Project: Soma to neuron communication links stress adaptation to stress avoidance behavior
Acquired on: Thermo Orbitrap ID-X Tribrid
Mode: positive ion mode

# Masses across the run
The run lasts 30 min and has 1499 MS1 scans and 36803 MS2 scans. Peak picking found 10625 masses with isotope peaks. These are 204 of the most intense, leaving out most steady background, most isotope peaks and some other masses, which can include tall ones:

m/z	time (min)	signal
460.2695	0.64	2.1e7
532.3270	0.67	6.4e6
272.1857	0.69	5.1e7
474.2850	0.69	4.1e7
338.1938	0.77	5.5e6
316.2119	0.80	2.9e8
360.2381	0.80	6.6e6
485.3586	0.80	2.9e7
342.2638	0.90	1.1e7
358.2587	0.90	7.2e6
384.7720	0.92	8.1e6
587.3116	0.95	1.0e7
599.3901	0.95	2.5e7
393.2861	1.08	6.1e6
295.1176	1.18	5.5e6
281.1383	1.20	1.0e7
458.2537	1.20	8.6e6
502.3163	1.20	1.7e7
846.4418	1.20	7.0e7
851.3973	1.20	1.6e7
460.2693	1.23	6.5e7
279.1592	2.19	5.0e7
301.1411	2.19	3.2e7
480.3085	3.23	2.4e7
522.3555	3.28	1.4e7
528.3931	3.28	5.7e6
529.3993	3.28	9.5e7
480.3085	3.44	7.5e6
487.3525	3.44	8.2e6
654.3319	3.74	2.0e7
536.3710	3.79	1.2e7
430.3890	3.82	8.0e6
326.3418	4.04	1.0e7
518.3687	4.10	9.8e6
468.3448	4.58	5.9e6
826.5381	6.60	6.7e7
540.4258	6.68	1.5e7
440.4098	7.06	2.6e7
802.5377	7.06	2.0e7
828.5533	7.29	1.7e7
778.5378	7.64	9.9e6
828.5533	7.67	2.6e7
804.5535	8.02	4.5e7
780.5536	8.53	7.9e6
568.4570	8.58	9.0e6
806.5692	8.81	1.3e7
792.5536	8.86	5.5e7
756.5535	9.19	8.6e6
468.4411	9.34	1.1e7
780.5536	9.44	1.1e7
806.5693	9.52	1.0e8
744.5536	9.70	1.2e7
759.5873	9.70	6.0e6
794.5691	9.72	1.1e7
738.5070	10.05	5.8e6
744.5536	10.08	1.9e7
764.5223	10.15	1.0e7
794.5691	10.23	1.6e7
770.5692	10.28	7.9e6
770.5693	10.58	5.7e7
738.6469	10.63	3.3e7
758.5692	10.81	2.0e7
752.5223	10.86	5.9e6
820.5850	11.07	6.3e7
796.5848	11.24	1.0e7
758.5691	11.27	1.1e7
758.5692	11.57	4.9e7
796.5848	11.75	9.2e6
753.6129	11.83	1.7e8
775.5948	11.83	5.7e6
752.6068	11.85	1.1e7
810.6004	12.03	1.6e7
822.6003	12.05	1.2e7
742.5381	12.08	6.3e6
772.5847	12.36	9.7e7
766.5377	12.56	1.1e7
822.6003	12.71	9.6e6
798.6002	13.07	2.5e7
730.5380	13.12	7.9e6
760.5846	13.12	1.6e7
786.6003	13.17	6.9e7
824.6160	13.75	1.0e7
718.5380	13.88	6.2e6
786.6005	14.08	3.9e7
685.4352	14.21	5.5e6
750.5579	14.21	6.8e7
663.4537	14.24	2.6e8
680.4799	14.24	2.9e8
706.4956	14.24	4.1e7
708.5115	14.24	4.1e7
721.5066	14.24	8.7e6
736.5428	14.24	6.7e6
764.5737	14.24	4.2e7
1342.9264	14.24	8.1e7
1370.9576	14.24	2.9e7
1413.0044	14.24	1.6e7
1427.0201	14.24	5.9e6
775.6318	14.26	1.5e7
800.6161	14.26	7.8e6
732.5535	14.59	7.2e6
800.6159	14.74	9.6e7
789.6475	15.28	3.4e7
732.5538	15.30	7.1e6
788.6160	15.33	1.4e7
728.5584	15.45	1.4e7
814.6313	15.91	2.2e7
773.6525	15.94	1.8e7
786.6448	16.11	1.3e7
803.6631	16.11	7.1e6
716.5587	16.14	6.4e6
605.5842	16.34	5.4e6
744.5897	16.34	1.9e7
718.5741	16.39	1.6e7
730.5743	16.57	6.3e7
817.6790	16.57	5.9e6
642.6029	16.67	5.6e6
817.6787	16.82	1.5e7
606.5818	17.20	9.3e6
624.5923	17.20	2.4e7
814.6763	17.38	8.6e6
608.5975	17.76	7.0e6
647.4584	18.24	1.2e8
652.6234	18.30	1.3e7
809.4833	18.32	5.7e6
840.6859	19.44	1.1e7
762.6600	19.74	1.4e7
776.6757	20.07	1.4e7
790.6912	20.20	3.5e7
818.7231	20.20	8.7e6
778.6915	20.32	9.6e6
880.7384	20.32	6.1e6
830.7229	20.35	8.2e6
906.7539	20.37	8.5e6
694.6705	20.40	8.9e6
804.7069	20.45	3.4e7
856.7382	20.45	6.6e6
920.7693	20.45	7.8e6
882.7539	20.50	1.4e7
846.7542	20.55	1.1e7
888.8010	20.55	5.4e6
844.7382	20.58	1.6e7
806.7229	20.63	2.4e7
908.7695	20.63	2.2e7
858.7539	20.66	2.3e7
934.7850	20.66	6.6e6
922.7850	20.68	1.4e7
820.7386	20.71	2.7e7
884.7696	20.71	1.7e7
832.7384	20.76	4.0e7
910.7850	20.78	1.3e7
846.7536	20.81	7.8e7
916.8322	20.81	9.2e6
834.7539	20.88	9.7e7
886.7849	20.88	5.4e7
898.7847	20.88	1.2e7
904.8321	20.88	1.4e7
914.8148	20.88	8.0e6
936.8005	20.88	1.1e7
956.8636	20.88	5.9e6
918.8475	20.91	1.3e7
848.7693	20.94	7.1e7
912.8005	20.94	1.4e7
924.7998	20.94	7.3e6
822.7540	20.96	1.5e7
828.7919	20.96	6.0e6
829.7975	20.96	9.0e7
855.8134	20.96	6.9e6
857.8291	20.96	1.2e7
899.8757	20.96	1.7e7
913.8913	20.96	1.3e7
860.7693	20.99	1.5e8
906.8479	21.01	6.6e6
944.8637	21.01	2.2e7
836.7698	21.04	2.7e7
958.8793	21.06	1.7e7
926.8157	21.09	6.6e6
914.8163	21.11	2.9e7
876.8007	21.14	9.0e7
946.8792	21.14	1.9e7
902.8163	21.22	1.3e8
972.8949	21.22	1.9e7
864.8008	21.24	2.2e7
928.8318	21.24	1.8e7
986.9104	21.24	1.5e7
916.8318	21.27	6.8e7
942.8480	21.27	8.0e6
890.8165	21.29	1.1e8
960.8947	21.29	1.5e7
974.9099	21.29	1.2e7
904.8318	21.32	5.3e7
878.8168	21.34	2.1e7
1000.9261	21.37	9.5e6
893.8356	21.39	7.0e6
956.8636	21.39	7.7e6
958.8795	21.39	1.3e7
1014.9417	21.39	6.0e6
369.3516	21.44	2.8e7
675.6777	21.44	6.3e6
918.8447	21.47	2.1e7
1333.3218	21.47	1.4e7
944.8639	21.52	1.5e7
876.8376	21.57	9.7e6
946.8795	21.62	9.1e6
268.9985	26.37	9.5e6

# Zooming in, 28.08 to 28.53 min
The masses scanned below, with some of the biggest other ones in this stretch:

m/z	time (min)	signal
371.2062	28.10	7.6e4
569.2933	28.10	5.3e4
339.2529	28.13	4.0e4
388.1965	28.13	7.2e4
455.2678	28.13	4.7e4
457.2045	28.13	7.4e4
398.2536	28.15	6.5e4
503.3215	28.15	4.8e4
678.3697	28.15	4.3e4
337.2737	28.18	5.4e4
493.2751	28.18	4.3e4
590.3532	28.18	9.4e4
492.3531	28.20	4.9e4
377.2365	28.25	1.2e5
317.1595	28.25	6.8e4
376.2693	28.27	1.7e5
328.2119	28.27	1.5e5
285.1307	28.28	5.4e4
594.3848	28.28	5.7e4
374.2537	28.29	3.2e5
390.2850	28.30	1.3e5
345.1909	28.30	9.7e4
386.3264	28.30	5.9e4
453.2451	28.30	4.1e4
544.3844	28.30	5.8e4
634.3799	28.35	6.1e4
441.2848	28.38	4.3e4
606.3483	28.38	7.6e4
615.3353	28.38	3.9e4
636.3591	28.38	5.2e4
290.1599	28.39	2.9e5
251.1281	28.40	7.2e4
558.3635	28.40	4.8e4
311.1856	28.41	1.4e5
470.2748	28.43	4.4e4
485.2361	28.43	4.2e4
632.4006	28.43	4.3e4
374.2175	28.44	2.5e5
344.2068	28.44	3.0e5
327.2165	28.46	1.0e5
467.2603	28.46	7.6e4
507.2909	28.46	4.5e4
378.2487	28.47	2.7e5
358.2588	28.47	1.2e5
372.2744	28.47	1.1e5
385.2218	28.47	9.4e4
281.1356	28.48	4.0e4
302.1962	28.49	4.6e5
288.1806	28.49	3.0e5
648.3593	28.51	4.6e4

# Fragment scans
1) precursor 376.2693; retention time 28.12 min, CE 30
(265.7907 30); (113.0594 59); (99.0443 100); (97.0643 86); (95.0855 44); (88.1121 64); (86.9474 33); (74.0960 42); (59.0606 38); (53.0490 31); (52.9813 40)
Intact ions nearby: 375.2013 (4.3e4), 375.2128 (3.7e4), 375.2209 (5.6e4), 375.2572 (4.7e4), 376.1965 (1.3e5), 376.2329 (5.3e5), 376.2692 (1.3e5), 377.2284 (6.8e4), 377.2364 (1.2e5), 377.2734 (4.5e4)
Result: Best ion formula, uncertain: C19H38NO6+. A better scan would help confirm this. (p = 0.76) The spectrum may be mixed.
Peak formulas, by exact mass: 113.0594 C6H9O2+ | 99.0443 C5H7O2+ | 97.0643 C6H9O+ | 95.0855 C7H11+ | 88.1121 C5H14N+ | 74.0960 C4H12N+

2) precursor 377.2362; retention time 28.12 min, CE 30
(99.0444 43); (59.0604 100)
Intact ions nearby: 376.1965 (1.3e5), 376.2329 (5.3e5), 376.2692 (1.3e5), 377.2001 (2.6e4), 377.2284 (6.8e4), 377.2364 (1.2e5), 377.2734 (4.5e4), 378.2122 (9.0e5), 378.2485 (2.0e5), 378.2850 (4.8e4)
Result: Best ion formula, uncertain: C18H34NO7+. What was isolated is the M+1 isotope of that ion. The spectrum may be mixed.

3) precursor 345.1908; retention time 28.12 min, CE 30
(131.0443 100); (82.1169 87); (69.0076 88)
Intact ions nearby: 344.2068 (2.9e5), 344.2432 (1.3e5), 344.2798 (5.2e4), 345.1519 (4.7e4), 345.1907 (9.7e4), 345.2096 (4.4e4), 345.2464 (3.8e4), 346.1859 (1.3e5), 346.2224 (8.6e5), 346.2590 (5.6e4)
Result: Best ion formula, uncertain: C17H29O7+. This ion alone may not settle the call. Much of the strong signal is not assigned to this ion. The spectrum may be mixed.

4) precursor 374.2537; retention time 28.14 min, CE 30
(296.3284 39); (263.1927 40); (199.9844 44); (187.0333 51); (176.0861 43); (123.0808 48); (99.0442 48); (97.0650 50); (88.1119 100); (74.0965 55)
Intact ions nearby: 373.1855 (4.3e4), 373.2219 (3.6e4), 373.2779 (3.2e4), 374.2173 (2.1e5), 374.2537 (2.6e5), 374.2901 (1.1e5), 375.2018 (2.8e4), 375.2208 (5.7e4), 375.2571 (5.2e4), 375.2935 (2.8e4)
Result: Best ion formula, uncertain: C19H36NO6+. (p = 0.77) The spectrum may be mixed.
Peak formulas, by exact mass: 123.0808 C8H11O+ | 99.0442 C5H7O2+ | 97.0650 C6H9O+ | 88.1119 C5H14N+ | 74.0965 C4H12N+

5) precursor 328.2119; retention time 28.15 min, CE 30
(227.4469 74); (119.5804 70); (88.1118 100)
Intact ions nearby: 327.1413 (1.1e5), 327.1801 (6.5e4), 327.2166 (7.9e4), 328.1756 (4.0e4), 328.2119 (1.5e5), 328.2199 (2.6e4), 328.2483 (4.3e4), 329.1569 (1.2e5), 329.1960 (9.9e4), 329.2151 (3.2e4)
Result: Best ion formula, uncertain: C17H30NO5+. A better scan would help confirm this. Much of the strong signal is not assigned to this ion. The spectrum may be mixed.

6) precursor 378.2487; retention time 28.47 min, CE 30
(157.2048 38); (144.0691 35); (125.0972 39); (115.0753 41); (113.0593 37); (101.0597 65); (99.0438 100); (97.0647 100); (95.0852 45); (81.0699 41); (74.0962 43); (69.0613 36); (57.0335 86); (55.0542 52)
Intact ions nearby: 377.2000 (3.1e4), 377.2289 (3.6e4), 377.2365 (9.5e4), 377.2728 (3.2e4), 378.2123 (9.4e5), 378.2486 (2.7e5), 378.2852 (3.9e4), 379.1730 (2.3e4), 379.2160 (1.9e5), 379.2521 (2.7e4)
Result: The ion is C18H36NO7+. A better scan would help confirm this. (p = 0.96) The spectrum may be mixed.
Peak formulas, by exact mass: 115.0753 C6H11O2+ | 113.0593 C6H9O2+ | 101.0597 C5H9O2+ | 99.0438 C5H7O2+ | 97.0647 C6H9O+ | 95.0852 C7H11+ | 81.0699 C6H9+ | 57.0335 C3H5O+ | 55.0542 C4H7+

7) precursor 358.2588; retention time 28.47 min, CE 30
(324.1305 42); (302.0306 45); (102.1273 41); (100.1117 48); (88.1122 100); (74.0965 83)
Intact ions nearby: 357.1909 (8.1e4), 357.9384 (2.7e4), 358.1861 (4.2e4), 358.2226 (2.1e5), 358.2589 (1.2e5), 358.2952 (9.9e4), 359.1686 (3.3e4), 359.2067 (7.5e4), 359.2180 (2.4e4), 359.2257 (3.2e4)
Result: Best ion formula, uncertain: C19H36NO5+. A better scan would help confirm this. (p = 0.89) The spectrum may be mixed.
Peak formulas, by exact mass: 102.1273 C6H16N+ | 100.1117 C6H14N+ | 88.1122 C5H14N+ | 74.0965 C4H12N+

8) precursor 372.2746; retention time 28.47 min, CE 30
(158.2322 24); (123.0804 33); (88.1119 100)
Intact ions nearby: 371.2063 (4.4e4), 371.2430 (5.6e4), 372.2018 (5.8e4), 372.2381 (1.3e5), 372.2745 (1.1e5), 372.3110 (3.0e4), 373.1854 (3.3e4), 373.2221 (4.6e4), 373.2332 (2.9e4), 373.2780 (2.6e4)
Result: Best ion formula, uncertain: C20H38NO5+. (p = 0.80) The spectrum may be mixed.
Peak formulas, by exact mass: 123.0804 C8H11O+ | 88.1119 C5H14N+

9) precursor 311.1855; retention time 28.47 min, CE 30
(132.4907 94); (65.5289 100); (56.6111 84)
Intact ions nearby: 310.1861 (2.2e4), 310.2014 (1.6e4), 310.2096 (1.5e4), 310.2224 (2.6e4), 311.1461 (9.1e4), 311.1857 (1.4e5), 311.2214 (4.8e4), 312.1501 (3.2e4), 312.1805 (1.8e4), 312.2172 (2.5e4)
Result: Best ion formula, uncertain: C17H27O5+. This ion alone may not settle the call. Much of the strong signal is not assigned to this ion. The spectrum may be mixed.

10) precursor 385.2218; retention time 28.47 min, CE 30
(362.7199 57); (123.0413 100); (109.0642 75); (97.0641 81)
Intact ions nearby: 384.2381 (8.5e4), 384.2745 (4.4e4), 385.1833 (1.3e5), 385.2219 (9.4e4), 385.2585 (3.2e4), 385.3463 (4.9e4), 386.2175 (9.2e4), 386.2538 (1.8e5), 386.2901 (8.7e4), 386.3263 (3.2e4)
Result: Best ion formula, uncertain: C20H33O7+. This ion alone may not settle the call. The spectrum may be mixed.

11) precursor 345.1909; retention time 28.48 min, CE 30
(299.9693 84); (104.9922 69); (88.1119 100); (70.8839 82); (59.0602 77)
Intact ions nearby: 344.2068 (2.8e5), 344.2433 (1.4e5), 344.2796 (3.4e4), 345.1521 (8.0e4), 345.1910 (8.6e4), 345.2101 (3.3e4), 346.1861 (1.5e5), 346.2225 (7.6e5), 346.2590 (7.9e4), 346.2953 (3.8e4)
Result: Best ion formula, uncertain: C17H29O7+. This ion alone may not settle the call. Much of the strong signal is not assigned to this ion. The spectrum may be mixed.

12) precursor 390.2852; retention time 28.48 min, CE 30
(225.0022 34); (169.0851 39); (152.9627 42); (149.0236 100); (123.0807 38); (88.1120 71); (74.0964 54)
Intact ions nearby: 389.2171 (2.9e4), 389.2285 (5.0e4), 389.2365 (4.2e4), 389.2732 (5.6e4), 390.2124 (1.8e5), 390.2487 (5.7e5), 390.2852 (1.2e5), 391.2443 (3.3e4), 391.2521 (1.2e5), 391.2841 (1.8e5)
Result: Best ion formula, uncertain: C20H40NO6+. A better scan would help confirm this. (p = 0.87) The spectrum may be mixed.
Peak formulas, by exact mass: 169.0851 C9H13O3+ | 149.0236 C8H5O3+ | 123.0807 C8H11O+ | 88.1120 C5H14N+ | 74.0964 C4H12N+

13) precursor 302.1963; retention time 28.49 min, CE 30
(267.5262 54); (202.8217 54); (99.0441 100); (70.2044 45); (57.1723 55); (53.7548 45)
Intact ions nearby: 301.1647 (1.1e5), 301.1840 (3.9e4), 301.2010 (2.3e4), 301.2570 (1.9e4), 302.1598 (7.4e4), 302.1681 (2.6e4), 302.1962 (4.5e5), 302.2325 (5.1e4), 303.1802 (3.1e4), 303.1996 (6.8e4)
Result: The ion is C15H28NO5+. A better scan would help confirm this. Much of the strong signal is not assigned to this ion.

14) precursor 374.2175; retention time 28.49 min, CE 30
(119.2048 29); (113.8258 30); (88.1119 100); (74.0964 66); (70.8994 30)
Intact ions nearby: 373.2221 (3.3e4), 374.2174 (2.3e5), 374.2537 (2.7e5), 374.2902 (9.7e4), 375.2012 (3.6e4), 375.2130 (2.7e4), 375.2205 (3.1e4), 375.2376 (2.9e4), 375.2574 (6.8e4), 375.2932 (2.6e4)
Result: Best ion formula, uncertain: C18H32NO7+. A better scan would help confirm this. (p = 0.84) The spectrum may be mixed.
Peak formulas, by exact mass: 88.1119 C5H14N+ | 74.0964 C4H12N+

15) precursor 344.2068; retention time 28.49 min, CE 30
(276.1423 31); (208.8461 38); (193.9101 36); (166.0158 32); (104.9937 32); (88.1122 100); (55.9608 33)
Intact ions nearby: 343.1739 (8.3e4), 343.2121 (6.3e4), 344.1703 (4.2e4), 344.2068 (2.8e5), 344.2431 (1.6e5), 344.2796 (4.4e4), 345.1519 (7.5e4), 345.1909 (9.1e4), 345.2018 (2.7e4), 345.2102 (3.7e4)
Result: Best ion formula, uncertain: C17H30NO6+. A better scan would help confirm this. Much of the strong signal is not assigned to this ion. The spectrum may be mixed.

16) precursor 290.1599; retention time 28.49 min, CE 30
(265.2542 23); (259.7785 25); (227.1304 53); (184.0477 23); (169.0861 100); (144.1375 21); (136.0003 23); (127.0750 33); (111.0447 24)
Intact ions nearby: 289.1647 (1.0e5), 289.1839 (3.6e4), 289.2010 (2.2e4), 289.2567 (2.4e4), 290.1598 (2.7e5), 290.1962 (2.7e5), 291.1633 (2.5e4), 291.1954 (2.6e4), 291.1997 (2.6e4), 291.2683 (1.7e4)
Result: The ion is C13H24NO6+. A better scan would help confirm this. (p = 0.95) The spectrum may be mixed.
Peak formulas, by exact mass: 169.0861 C9H13O3+ (loss of C4H11NO3) | 127.0750 C7H11O2+ (loss of C6H13NO4) | 111.0447 C6H7O2+ (loss of C7H17NO4)

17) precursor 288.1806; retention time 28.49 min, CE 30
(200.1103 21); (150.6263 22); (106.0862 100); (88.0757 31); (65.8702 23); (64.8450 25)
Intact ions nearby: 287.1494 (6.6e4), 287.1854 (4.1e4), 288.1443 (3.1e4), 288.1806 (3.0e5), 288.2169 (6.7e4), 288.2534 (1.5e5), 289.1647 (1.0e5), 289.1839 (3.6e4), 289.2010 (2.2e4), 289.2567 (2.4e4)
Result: Best ion formula, uncertain: C14H26NO5+. (p = 0.53).
Peak formulas, by exact mass: 106.0862 C4H12NO2+ (loss of C10H14O3) | 88.0757 C4H10NO+
Chance of each structure for C14H25NO5 [M+H]+: O=C(O)CC1(CC(=O)N(CCO)CCO)CCCCC1: 0.08 | O=C(CC1(C(=O)O)CCCCCC1)N(CCO)CCO: 0.05 | not listed: 0.87

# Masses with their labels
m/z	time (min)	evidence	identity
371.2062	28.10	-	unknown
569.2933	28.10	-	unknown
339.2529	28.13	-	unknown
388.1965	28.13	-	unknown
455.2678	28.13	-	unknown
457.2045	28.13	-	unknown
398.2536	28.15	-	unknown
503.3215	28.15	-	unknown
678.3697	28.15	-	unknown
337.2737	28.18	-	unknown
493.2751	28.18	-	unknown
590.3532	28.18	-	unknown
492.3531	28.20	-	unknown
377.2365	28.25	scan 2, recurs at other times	perhaps an isotope peak of C18H34NO7+ (perhaps background, or a peak's tail)
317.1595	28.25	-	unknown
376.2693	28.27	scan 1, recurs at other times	tentatively C19H38NO6+ (the spectrum may be mixed) (perhaps background, or a peak's tail)
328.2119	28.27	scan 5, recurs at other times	tentatively C17H30NO5+ (the spectrum may be mixed) (perhaps background, or a peak's tail)
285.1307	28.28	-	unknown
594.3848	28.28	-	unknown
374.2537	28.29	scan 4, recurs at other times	tentatively C19H36NO6+ (the spectrum may be mixed) (perhaps background, or a peak's tail)
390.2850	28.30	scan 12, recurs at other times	tentatively C20H40NO6+ (the spectrum may be mixed) (perhaps background, or a peak's tail)
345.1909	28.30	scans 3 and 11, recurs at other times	tentatively C17H29O7+ (the spectrum may be mixed) (perhaps background, or a peak's tail)
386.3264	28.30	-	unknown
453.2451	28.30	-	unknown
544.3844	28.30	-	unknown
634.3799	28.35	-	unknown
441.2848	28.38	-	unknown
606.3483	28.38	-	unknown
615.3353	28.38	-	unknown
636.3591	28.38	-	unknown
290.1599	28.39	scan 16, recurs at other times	probably C13H24NO6+ (the spectrum may be mixed) (perhaps background, or a peak's tail)
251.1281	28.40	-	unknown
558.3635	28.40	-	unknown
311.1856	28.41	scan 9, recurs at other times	tentatively C17H27O5+ (the spectrum may be mixed) (perhaps background, or a peak's tail)
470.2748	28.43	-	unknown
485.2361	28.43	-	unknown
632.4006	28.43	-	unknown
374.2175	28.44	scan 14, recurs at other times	tentatively C18H32NO7+ (the spectrum may be mixed) (perhaps background, or a peak's tail)
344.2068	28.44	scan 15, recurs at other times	tentatively C17H30NO6+ (the spectrum may be mixed) (perhaps background, or a peak's tail)
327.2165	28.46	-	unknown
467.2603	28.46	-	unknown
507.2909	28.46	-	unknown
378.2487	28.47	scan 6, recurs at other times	probably C18H36NO7+ (the spectrum may be mixed) (perhaps background, or a peak's tail)
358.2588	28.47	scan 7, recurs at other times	tentatively C19H36NO5+ (the spectrum may be mixed) (perhaps background, or a peak's tail)
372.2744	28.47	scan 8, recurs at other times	tentatively C20H38NO5+ (the spectrum may be mixed) (perhaps background, or a peak's tail)
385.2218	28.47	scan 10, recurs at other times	tentatively C20H33O7+ (the spectrum may be mixed) (perhaps background, or a peak's tail)
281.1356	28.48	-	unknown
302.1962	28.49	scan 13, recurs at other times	probably C15H28NO5+ (the spectrum may be mixed) (perhaps background, or a peak's tail)
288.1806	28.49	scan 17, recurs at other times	tentatively C14H26NO5+ (perhaps background, or a peak's tail)
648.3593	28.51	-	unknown